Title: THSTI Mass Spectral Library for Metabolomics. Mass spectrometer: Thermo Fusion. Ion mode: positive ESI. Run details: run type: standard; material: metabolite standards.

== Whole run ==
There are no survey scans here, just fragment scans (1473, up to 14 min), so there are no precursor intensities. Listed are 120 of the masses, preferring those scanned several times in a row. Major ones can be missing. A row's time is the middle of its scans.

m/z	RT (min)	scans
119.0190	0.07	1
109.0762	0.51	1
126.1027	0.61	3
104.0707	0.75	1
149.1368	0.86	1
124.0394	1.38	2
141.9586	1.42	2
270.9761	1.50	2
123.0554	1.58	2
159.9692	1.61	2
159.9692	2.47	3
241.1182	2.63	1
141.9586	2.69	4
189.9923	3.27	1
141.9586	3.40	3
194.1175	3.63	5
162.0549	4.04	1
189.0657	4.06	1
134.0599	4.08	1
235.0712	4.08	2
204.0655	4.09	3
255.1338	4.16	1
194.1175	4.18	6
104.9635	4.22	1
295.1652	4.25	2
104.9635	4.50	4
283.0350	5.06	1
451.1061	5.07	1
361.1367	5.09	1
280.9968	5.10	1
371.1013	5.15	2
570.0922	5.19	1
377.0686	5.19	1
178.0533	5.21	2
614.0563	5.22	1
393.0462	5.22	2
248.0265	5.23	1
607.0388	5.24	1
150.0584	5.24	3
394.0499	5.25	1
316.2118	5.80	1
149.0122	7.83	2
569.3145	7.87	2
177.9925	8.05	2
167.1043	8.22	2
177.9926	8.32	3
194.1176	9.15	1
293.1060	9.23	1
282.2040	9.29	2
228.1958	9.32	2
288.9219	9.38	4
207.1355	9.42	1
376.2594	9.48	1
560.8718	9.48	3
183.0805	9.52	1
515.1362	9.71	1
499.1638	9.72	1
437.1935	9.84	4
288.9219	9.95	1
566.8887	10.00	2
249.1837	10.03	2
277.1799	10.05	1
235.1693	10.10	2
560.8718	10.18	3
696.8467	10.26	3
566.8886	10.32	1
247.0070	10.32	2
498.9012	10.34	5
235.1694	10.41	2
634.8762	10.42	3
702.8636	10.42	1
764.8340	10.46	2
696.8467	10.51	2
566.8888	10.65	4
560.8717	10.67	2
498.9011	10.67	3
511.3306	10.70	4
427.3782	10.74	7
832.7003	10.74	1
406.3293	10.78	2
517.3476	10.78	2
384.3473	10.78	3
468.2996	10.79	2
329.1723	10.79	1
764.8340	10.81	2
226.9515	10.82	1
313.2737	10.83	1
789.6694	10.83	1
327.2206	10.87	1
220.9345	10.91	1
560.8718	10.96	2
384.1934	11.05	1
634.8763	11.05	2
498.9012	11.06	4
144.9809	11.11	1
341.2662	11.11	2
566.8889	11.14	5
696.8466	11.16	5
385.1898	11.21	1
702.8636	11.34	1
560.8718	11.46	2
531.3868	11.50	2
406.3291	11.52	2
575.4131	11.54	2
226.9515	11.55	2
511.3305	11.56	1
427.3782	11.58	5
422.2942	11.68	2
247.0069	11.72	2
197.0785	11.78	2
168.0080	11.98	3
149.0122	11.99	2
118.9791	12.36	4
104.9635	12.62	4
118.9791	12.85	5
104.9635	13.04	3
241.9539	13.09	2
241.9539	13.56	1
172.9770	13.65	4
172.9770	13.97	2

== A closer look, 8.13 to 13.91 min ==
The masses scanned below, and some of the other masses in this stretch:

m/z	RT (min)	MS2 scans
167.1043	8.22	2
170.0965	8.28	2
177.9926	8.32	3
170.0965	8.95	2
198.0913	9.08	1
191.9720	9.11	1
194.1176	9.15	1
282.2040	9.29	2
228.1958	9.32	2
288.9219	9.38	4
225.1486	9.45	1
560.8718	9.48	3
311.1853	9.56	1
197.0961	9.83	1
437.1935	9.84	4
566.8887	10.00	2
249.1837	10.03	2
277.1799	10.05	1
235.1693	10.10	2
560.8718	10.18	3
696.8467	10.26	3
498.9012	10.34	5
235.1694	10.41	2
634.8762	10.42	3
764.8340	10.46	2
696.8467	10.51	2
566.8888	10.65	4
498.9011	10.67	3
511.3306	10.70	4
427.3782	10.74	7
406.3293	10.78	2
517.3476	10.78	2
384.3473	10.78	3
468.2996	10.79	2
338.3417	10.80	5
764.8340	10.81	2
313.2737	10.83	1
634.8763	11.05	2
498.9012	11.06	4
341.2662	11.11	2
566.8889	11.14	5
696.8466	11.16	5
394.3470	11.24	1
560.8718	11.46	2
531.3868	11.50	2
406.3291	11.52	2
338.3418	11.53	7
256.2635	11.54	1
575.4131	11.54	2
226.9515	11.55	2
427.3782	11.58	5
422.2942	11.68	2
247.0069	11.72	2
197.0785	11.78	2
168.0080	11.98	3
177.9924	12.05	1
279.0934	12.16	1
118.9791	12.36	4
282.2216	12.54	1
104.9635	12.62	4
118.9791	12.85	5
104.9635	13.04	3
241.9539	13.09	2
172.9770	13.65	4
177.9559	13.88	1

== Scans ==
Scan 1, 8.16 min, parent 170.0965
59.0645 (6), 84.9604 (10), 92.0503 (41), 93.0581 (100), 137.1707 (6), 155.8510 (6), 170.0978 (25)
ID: Composition C12H12N+; not identified further.
Peak assignments: m/z 92.0503 C6H6N+ (C6H6 lost) | m/z 93.0581 C6H7N+• | m/z 170.0978 C12H12N+ precursor

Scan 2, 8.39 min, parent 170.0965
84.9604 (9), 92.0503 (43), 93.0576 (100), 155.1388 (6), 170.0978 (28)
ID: Composition C12H12N+; not identified further.
Peak assignments: m/z 92.0503 C6H6N+ (C6H6 lost) | m/z 93.0576 C6H7N+• | m/z 170.0978 C12H12N+ precursor

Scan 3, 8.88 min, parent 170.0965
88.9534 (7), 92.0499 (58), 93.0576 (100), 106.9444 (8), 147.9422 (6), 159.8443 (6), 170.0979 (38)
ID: Composition C12H12N+; not identified further.
Peak assignments: m/z 92.0499 C6H6N+ (C6H6 lost) | m/z 93.0576 C6H7N+• | m/z 170.0979 C12H12N+ precursor

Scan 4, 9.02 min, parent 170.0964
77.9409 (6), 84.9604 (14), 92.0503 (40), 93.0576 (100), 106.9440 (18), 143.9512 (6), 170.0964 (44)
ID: Composition C12H12N+; not identified further. May be an in-source fragment.
Peak assignments: m/z 92.0503 C6H6N+ (C6H6 lost) | m/z 93.0576 C6H7N+• | m/z 170.0964 C12H12N+ precursor

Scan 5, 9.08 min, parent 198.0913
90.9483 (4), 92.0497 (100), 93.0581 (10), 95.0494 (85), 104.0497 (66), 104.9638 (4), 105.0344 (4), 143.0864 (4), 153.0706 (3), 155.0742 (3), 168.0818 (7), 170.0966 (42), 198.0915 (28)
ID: Composition C13H12NO+; not identified further.
Peak assignments: m/z 92.0497 C6H6N+ (C7H6O lost) | m/z 95.0494 C6H7O+ (C7H5N lost) | m/z 104.0497 C7H6N+ (C6H6O lost) | m/z 168.0818 C12H10N+ (CH2O lost) | m/z 170.0966 C12H12N+ (CO lost) | m/z 198.0915 C13H12NO+ precursor

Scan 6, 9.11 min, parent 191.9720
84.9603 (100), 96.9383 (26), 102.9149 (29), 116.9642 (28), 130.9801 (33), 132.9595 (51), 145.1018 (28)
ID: Reads as inorganic or metal-containing ion.

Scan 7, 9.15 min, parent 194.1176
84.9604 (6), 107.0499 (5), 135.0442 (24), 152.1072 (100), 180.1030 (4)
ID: Composition C11H16NO2+; not identified further.
Peak assignments: m/z 107.0499 C7H7O+ (C4H9NO lost) | m/z 135.0442 C8H7O2+ (C3H9N lost) | m/z 152.1072 C9H14NO+ (C2H2O lost) | m/z 180.1030 C10H14NO2+ (CH2 lost)

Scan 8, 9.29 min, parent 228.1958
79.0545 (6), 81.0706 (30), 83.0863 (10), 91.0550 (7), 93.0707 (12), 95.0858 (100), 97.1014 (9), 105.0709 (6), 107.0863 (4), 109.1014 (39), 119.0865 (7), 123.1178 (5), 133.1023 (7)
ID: Composition C13H26NO2+; not identified further.
Peak assignments: m/z 79.0545 C6H7+ | m/z 81.0706 C6H9+ (C7H17NO2 lost) | m/z 83.0863 C6H11+ (C7H15NO2 lost) | m/z 91.0550 C7H7+ | m/z 93.0707 C7H9+ | m/z 95.0858 C7H11+ (C6H15NO2 lost) | m/z 97.1014 C7H13+ (C6H13NO2 lost) | m/z 105.0709 C8H9+ | m/z 107.0863 C8H11+ | m/z 109.1014 C8H13+ (C5H13NO2 lost) | m/z 119.0865 C9H11+ | m/z 123.1178 C9H15+ (C4H11NO2 lost) | m/z 133.1023 C10H13+

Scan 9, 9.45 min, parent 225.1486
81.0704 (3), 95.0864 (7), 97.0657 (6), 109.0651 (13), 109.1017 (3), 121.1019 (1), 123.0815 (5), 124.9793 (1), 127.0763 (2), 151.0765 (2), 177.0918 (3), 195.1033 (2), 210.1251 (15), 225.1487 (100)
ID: C13H21O3+; most likely C13H20O3 as [M+H]+. No structure assigned.
Peak assignments: m/z 81.0704 C6H9+ (C7H12O3 lost) | m/z 95.0864 C7H11+ (C6H10O3 lost) | m/z 97.0657 C6H9O+ (C7H12O2 lost) | m/z 109.0651 C7H9O+ (C6H12O2 lost) | m/z 109.1017 C8H13+ (C5H8O3 lost) | m/z 121.1019 C9H13+ (C4H8O3 lost) | m/z 123.0815 C8H11O+ (C5H10O2 lost) | m/z 127.0763 C7H11O2+ (C6H10O lost) | m/z 151.0765 C9H11O2+ (C4H10O lost) | m/z 177.0918 C11H13O2+ | m/z 210.1251 C12H18O3+• | m/z 225.1487 C13H21O3+ precursor

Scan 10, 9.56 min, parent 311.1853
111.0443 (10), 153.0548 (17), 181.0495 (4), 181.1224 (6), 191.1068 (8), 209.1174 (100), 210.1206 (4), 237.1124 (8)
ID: C17H27O5+; most likely C17H26O5 as [M+H]+. No structure assigned.
Peak assignments: m/z 111.0443 C6H7O2+ | m/z 153.0548 C8H9O3+ (C9H18O2 lost) | m/z 181.0495 C9H9O4+ (C8H18O lost) | m/z 181.1224 C11H17O2+ (C6H10O3 lost) | m/z 191.1068 C12H15O2+ (C5H12O3 lost) | m/z 209.1174 C12H17O3+ (C5H10O2 lost) | m/z 237.1124 C13H17O4+ (C4H10O lost)

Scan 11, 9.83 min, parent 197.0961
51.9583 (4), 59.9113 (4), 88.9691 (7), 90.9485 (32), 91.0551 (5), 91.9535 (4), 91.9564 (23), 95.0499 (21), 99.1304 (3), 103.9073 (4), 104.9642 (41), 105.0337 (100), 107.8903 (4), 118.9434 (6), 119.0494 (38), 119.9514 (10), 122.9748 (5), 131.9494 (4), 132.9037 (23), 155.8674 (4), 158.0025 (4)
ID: C14H13O+; most likely C14H12O as [M+H]+. No structure assigned.
Peak assignments: m/z 91.0551 C7H7+ (C7H6O lost) | m/z 95.0499 C6H7O+ (C8H6 lost) | m/z 105.0337 C7H5O+ (C7H8 lost) | m/z 119.0494 C8H7O+ (C6H6 lost)

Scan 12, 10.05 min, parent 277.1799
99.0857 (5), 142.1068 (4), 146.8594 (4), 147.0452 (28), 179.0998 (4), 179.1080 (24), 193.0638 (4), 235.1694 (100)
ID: Composition C17H25O3+; not identified further.
Peak assignments: m/z 147.0452 C9H7O2+ (C8H18O lost) | m/z 179.1080 C11H15O2+ (C6H10O lost) | m/z 235.1694 C15H23O2+ (C2H2O lost)

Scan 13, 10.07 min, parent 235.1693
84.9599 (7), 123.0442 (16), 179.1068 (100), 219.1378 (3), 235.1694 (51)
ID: [M+H]+ of C15H22O2: 3,5-Ditert-butyl-4-hydroxybenzaldehyde, CC(C)(C)c1cc(C=O)cc(C(C)(C)C)c1O.
Ranked candidates for C15H22O2 [M+H]+: 3,5-Ditert-butyl-4-hydroxybenzaldehyde, CC(C)(C)c1cc(C=O)cc(C(C)(C)C)c1O 90% | 3,5-Di-tert-butylsalicylaldehyde, CC(C)(C)c1cc(C=O)c(O)c(C(C)(C)C)c1 5% | other 5%
Peak assignments: m/z 123.0442 C7H7O2+ (C8H16 lost) | m/z 179.1068 C11H15O2+ from *c1cc(C=O)cc(C(C)(C)C)c1O | m/z 235.1694 C15H23O2+ precursor

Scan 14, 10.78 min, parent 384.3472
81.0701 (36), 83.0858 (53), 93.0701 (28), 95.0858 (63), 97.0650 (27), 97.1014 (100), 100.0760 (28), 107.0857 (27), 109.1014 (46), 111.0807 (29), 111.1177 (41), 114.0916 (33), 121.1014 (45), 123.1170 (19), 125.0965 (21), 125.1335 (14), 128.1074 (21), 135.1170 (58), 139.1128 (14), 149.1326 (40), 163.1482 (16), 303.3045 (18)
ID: C23H46NO3+; most likely C23H45NO3 as [M+H]+. No structure assigned.
Ranked candidates for C23H45NO3 [M+H]+: 23-amino-23-oxotricosanoic acid, NC(=O)CCCCCCCCCCCCCCCCCCCCCC(=O)O 14% | other 86%
Peak assignments: m/z 81.0701 C6H9+ | m/z 83.0858 C6H11+ | m/z 93.0701 C7H9+ | m/z 95.0858 C7H11+ | m/z 97.0650 C6H9O+ | m/z 97.1014 C7H13+ | m/z 100.0760 C5H10NO+ | m/z 107.0857 C8H11+ | m/z 109.1014 C8H13+ | m/z 111.0807 C7H11O+ | m/z 111.1177 C8H15+ | m/z 114.0916 C6H12NO+ | m/z 121.1014 C9H13+ | m/z 123.1170 C9H15+ | m/z 125.0965 C8H13O+ | m/z 125.1335 C9H17+ | m/z 128.1074 C7H14NO+ | m/z 135.1170 C10H15+ | m/z 139.1128 C9H15O+ | m/z 149.1326 C11H17+ | m/z 163.1482 C12H19+ | m/z 303.3045 C22H39+

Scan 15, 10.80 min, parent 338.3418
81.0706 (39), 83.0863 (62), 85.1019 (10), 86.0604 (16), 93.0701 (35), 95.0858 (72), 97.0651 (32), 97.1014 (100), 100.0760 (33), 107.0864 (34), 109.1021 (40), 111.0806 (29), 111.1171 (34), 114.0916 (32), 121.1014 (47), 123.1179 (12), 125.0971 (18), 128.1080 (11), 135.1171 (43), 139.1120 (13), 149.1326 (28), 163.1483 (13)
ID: Composition C22H44NO+; not identified further. Likely class: Fatty Acyls. May be an in-source fragment.
Peak assignments: m/z 81.0706 C6H9+ | m/z 83.0863 C6H11+ | m/z 85.1019 C6H13+ | m/z 86.0604 C4H8NO+ | m/z 93.0701 C7H9+ | m/z 95.0858 C7H11+ | m/z 97.0651 C6H9O+ | m/z 97.1014 C7H13+ | m/z 100.0760 C5H10NO+ | m/z 107.0864 C8H11+ | m/z 109.1021 C8H13+ | m/z 111.0806 C7H11O+ | m/z 111.1171 C8H15+ | m/z 114.0916 C6H12NO+ | m/z 121.1014 C9H13+ | m/z 123.1179 C9H15+ | m/z 125.0971 C8H13O+ | m/z 128.1080 C7H14NO+ | m/z 135.1171 C10H15+ | m/z 139.1120 C9H15O+ (C13H29N lost) | m/z 149.1326 C11H17+ | m/z 163.1483 C12H19+

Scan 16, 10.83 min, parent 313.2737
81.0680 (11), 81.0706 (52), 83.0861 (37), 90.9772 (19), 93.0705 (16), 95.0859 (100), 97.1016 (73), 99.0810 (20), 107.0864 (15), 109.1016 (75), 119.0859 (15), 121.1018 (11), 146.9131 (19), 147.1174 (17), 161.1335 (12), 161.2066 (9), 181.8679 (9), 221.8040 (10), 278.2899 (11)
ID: Composition C19H37O3+; not identified further.
Peak assignments: m/z 81.0706 C6H9+ | m/z 83.0861 C6H11+ | m/z 93.0705 C7H9+ | m/z 95.0859 C7H11+ | m/z 97.1016 C7H13+ | m/z 99.0810 C6H11O+ | m/z 107.0864 C8H11+ | m/z 109.1016 C8H13+ | m/z 119.0859 C9H11+ | m/z 121.1018 C9H13+ | m/z 147.1174 C11H15+ | m/z 161.1335 C12H17+

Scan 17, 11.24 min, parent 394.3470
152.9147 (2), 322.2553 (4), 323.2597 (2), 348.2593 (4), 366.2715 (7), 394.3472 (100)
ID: Best ion formula, uncertain: C28H44N+. A better scan would help confirm this.

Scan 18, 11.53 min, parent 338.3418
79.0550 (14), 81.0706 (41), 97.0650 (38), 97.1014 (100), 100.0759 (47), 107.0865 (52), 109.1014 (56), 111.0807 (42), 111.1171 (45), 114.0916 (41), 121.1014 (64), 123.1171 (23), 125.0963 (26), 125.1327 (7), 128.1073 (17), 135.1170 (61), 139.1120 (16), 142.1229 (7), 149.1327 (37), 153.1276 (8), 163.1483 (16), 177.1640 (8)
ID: Level 3: C22H43NO | [M+H]+ | FA 22:1 amide or isomer. The chain is known only by its carbons and double bonds.
Peak assignments: m/z 97.1014 C7H13+ | m/z 100.0759 C5H10NO+ | m/z 107.0865 C8H11+ | m/z 109.1014 C8H13+ | m/z 111.0807 C7H11O+ | m/z 114.0916 C6H12NO+ | m/z 121.1014 C9H13+ | m/z 123.1171 C9H15+ | m/z 125.0963 C8H13O+ | m/z 128.1073 C7H14NO+ | m/z 135.1170 C10H15+ | m/z 139.1120 C9H15O+ (C13H29N lost) | m/z 149.1327 C11H17+ | m/z 163.1483 C12H19+

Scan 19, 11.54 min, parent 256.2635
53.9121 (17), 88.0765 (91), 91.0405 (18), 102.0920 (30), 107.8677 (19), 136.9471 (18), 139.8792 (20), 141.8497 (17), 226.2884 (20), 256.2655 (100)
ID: C16H34NO+; most likely C16H33NO as [M+H]+. No structure assigned.

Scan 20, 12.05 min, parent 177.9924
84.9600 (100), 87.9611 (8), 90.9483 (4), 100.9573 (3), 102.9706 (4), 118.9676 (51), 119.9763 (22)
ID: Reads as inorganic or metal-containing ion.

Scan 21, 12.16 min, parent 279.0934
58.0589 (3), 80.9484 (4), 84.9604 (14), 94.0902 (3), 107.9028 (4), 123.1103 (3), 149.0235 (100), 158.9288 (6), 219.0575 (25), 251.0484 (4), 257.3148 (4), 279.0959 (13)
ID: Composition C18H16OP+; not identified further. Some main peaks are unassigned, so the spectrum may be mixed.

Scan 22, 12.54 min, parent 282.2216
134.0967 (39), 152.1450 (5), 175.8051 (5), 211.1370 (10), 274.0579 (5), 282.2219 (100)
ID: C20H28N+; most likely C20H27N as [M+H]+. No structure assigned.
Peak assignments: m/z 134.0967 C9H12N+ (C11H16 lost) | m/z 211.1370 C15H17N+• | m/z 282.2219 C20H28N+ precursor

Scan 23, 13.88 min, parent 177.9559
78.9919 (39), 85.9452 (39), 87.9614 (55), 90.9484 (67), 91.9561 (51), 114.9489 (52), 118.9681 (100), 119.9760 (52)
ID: Reads as inorganic or metal-containing ion.

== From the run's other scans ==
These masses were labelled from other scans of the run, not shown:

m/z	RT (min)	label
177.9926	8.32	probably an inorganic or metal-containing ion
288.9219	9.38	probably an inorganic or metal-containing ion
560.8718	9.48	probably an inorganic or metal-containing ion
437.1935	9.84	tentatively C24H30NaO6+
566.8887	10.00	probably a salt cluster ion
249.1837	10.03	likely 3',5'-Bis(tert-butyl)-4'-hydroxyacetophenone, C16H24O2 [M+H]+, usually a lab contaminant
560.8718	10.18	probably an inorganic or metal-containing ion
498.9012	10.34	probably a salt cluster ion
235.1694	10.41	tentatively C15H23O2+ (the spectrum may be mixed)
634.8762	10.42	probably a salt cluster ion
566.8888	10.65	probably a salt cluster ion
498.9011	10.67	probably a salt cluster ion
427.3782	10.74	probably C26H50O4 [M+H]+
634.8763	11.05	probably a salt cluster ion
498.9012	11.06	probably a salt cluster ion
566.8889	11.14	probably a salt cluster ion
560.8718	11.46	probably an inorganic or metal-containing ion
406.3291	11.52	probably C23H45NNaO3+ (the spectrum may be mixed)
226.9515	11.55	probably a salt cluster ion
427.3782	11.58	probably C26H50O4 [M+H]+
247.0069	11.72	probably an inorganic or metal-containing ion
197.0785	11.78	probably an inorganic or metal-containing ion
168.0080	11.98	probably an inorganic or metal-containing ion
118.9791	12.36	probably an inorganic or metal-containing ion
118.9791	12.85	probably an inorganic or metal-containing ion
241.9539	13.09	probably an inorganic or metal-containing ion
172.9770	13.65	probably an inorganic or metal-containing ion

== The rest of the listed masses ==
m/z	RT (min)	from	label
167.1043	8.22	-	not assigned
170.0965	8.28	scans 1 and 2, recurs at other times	C12H12N+ (perhaps background, or a peak's tail)
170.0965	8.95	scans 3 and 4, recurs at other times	C12H12N+ (perhaps background, or a peak's tail)
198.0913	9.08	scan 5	C13H12NO+
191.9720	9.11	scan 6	probably an inorganic or metal-containing ion
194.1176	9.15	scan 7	C11H16NO2+
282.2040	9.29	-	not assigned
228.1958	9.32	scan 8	C13H26NO2+
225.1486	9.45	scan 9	probably C13H20O3 [M+H]+
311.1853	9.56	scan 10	probably C17H26O5 [M+H]+
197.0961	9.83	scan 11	probably C14H12O [M+H]+
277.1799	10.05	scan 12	C17H25O3+
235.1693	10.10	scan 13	3,5-Ditert-butyl-4-hydroxybenzaldehyde, C15H22O2 [M+H]+, usually a lab contaminant
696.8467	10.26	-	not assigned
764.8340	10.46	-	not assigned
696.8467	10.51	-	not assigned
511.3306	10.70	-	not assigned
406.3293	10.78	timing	probably [M+Na]+ of the molecule that gives 384.3473 (C23H45NO3)
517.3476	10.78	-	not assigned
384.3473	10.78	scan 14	probably C23H45NO3 [M+H]+
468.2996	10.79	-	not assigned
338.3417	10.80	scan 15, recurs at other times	C22H44NO+ (perhaps background, or a peak's tail)
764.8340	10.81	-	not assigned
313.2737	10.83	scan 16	C19H37O3+
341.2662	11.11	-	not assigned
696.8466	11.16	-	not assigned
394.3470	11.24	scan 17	tentatively C28H44N+
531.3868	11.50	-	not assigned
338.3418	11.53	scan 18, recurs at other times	tentatively FA 22:1 amide or an isomer, C22H43NO [M+H]+, usually a lab contaminant (perhaps background, or a peak's tail)
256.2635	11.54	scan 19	probably C16H33NO [M+H]+
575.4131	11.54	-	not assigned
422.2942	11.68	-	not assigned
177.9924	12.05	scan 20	probably an inorganic or metal-containing ion
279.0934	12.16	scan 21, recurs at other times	probably C18H16OP+ (the spectrum may be mixed) (perhaps background, or a peak's tail)
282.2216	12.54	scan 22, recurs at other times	probably C20H27N [M+H]+ (perhaps background, or a peak's tail)
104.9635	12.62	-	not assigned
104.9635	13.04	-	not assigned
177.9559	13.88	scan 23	probably an inorganic or metal-containing ion

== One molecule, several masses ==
- At 10.78 min, 2 masses probably come from one molecule, C23H45NO3: 384.3473 [M+H]+ and 406.3293 [M+Na]+.